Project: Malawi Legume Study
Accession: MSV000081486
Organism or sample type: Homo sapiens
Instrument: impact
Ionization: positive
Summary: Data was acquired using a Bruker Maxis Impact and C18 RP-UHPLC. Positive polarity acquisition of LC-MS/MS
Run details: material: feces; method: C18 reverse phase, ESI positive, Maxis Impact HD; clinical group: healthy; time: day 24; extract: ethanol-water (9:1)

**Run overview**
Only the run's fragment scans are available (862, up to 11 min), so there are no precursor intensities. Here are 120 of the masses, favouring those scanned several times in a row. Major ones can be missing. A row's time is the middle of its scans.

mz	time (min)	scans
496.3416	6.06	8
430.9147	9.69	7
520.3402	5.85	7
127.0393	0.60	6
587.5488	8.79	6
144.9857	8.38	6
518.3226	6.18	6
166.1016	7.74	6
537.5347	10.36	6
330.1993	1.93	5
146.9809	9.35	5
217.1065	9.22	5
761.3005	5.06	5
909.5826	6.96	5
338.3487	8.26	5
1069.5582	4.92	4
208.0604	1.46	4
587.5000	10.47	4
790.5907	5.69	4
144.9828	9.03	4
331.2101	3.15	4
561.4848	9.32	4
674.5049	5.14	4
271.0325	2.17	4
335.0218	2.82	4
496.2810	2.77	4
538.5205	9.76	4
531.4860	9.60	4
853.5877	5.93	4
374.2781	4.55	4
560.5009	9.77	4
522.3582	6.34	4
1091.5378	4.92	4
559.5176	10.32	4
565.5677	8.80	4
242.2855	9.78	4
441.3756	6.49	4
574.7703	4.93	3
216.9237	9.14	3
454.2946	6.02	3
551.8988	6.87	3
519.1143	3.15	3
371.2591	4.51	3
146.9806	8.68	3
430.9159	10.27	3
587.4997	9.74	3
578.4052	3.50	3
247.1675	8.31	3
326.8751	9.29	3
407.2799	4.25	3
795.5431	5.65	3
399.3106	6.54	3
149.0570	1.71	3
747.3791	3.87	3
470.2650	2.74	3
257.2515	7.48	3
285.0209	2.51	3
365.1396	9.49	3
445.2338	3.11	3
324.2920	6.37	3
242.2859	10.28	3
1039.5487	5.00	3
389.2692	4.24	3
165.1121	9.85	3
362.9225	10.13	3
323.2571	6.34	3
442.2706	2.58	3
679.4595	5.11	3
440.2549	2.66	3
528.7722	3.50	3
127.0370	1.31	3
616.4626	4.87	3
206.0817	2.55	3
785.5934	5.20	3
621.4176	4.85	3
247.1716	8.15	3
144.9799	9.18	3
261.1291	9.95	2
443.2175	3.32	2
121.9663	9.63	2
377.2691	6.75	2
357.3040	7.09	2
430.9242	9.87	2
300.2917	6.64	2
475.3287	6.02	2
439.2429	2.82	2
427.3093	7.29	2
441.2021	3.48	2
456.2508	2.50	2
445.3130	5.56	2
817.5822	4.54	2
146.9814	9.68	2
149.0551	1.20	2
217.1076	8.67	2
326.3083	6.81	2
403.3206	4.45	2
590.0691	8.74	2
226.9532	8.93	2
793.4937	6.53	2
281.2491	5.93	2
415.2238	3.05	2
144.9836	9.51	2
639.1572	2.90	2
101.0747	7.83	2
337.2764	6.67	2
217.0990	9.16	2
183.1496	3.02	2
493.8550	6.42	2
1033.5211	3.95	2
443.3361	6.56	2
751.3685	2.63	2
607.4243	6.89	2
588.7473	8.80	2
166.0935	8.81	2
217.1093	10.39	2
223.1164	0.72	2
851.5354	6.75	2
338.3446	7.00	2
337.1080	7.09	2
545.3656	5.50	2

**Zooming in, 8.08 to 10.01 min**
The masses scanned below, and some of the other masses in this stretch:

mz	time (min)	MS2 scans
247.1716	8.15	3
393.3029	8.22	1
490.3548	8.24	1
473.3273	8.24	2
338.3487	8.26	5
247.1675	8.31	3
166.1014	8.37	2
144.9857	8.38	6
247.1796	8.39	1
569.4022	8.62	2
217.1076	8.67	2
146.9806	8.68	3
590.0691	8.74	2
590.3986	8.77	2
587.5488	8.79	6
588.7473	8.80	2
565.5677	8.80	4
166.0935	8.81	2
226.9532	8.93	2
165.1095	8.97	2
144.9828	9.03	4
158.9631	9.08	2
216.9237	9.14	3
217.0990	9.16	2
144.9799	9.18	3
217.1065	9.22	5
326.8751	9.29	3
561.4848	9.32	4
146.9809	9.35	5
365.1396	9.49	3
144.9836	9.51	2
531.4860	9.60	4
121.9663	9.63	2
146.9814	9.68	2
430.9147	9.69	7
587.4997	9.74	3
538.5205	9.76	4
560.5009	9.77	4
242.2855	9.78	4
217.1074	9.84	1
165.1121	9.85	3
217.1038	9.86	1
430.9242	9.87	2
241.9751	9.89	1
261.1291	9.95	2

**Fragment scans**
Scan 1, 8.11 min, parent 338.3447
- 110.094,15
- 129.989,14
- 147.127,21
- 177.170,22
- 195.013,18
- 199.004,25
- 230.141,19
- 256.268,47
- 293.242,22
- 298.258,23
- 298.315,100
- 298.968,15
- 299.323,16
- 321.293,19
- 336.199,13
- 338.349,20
Best ion formula, uncertain: C22H44NO+. This scan alone may not settle the call.

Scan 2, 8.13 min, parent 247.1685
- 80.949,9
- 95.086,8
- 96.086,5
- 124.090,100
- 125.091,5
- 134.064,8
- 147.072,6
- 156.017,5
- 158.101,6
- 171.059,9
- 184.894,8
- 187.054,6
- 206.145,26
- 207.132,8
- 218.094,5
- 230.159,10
Best ion formula, uncertain: C16H23O2+.

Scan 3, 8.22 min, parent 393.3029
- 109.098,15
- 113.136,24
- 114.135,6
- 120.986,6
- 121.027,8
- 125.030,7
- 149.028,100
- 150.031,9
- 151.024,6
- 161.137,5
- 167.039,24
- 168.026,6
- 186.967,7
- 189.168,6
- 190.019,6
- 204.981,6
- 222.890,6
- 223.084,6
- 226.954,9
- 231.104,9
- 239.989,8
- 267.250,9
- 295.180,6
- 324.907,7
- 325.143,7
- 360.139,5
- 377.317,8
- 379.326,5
Best ion formula, uncertain: C24H41O4+. This scan alone may not settle the call. Some main peaks are unassigned, so the spectrum may be mixed.

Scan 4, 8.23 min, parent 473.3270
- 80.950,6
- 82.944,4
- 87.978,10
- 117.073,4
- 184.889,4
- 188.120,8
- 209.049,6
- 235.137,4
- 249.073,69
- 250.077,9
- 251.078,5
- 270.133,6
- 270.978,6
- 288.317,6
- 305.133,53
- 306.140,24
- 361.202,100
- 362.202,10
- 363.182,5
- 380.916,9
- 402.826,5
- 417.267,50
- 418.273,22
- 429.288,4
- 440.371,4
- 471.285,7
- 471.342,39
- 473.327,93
Best ion formula, uncertain: C29H45O5+. This scan alone may not settle the call.

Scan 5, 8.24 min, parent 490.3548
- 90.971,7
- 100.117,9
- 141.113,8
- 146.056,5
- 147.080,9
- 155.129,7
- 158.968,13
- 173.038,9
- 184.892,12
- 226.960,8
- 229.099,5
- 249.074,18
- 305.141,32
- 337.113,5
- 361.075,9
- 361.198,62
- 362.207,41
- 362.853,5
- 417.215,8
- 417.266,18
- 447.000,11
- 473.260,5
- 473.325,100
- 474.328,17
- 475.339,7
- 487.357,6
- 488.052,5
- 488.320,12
Best ion formula, uncertain: C29H48NO5+. This ion alone may not settle the call. Confidence 0.55.
Peak formulas, by exact mass:
m/z 473.325 C29H45O5+ (loss of NH3)
m/z 417.266 C25H37O5+ (loss of C4H11N)
m/z 305.141 C17H21O5+
m/z 147.080 C10H11O+

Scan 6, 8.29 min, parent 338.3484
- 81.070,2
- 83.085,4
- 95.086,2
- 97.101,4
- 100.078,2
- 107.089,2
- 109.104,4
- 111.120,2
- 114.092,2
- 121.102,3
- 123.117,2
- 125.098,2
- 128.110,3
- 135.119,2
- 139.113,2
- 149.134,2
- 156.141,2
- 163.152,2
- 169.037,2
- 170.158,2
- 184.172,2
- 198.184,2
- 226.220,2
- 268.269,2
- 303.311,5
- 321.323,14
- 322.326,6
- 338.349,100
Mass differences fit NH3 to 321.323, H2O + NH3 to 303.311. Small ions: 123.117 C9H15+, 121.102 C9H13+, 114.092 C6H12NO+, 97.101 C7H13+, 95.086 C7H11+, 83.085 C6H11+, 81.070 C6H9+. Formula: undetermined. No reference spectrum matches.

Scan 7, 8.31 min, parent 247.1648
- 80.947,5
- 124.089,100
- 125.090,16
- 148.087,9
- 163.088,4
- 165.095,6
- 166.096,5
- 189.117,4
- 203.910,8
Best ion formula, uncertain: C12H19N6+. This scan alone may not settle the call. Some main peaks are unassigned, so the spectrum may be mixed.

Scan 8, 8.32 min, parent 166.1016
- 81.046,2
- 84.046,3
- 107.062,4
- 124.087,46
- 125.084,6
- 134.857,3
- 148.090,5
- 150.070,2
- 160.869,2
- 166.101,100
Mass differences fit H2O to 148.090. Formula: undetermined. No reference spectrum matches.

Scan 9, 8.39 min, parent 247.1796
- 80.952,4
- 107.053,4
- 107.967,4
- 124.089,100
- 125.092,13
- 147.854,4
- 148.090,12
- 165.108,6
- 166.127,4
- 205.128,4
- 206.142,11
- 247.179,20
Formula candidates: C15H23N2O+, score 0.30. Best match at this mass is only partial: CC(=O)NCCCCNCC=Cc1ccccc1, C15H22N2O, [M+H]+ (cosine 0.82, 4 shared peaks).

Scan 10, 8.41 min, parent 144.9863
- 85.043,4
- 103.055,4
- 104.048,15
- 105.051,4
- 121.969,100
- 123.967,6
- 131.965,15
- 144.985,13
Likely inorganic or metal-containing ion. Confidence 0.80.

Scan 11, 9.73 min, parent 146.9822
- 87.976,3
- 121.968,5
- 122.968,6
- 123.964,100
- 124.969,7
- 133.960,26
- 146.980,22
Likely inorganic or metal-containing ion. Confidence 0.80.

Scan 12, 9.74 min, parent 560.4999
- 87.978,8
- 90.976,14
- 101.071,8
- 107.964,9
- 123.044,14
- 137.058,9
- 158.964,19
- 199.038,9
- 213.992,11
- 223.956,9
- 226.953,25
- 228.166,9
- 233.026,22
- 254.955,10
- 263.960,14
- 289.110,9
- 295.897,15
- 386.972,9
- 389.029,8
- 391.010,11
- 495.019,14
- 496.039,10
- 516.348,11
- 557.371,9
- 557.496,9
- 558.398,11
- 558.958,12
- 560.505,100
Best ion formula, uncertain: C36H66NO3+. This scan alone may not settle the call.

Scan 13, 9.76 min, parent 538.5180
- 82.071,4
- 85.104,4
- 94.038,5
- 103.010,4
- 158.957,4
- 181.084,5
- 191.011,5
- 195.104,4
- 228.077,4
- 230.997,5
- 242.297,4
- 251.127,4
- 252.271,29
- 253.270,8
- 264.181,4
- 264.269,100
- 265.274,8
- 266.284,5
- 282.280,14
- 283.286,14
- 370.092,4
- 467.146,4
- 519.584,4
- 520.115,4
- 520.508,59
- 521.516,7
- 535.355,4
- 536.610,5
Cer 18:1;O2/16:0, C34H67NO3, [M+H]+; ceramide by its class-specific fragments. Double-bond positions are not determined.
Peak formulas, by exact mass:
m/z 520.508 C34H66NO2+ (loss of H2O)
m/z 282.280 C18H36NO+
m/z 266.284 C18H36N+
m/z 264.269 C18H34N+
m/z 252.271 C17H34N+

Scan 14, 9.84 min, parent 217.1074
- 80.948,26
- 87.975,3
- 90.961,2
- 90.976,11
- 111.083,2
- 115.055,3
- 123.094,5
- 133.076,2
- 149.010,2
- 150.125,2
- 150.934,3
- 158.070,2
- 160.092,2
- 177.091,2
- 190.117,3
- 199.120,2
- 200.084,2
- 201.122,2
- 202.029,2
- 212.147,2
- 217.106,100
Likely inorganic or metal-containing ion. This scan alone may not settle the call. Confidence 0.73.

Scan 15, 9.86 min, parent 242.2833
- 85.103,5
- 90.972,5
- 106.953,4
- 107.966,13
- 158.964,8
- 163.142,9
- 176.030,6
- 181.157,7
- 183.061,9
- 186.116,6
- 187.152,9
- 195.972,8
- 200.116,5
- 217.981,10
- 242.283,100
The ion is C16H36N+. This scan alone may not settle the call.

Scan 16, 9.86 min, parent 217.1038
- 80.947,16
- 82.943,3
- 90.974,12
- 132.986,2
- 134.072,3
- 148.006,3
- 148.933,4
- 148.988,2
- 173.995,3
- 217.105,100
Likely inorganic or metal-containing ion. Confidence 0.80.

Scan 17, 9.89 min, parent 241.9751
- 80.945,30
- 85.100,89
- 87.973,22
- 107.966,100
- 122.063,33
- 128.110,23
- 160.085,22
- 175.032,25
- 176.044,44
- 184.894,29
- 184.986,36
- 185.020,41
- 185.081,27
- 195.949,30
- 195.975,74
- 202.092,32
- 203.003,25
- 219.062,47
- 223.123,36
Best ion formula, uncertain: C10H6Cl2NO2+. This scan alone may not settle the call.

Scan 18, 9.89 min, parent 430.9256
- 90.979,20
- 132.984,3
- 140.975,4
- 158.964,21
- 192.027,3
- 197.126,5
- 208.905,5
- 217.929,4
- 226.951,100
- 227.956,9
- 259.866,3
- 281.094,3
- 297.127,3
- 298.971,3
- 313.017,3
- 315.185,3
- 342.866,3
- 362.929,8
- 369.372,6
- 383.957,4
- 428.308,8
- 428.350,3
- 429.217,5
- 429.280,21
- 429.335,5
Likely inorganic or metal-containing ion. Confidence 0.80.

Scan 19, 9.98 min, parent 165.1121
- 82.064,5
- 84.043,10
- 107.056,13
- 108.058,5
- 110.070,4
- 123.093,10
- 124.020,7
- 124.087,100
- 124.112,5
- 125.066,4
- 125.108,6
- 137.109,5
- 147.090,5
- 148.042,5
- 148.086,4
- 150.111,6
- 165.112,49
Formula: undetermined. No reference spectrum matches.

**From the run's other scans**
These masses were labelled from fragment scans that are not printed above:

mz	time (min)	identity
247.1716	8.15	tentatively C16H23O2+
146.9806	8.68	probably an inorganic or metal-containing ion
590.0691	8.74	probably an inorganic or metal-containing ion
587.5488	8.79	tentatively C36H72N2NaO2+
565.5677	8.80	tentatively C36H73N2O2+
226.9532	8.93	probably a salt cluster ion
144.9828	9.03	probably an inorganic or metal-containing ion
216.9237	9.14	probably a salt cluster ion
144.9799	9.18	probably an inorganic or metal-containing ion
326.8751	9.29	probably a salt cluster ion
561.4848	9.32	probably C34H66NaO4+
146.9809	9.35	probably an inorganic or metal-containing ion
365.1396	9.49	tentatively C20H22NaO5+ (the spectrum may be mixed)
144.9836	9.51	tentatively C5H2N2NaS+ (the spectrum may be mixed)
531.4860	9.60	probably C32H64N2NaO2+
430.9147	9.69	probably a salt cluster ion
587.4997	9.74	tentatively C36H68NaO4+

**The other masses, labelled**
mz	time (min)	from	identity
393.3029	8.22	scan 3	tentatively C24H41O4+ (the spectrum may be mixed)
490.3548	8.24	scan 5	tentatively C29H48NO5+
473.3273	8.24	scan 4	tentatively C29H45O5+
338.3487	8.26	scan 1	tentatively C22H44NO+
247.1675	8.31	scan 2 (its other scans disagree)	tentatively C16H23O2+
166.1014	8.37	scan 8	unknown
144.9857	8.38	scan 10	probably an inorganic or metal-containing ion
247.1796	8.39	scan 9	unknown
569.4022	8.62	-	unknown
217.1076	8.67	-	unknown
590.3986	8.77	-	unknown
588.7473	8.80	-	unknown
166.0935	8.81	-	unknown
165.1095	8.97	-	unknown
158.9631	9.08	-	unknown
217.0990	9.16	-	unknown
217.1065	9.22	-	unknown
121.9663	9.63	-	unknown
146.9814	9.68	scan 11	probably an inorganic or metal-containing ion
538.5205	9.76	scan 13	Cer 18:1;O2/16:0, C34H67NO3 [M+H]+
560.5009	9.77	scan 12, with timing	tentatively C36H66NO3+, though it may just be [M+Na]+ of the molecule that gives 538.5205 (Cer 18:1;O2/16:0)
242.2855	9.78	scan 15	probably C16H36N+
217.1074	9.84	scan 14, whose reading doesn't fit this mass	unknown
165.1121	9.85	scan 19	unknown
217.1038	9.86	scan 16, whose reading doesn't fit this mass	unknown
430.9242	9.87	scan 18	probably an inorganic or metal-containing ion
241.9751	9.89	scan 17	tentatively C10H6Cl2NO2+
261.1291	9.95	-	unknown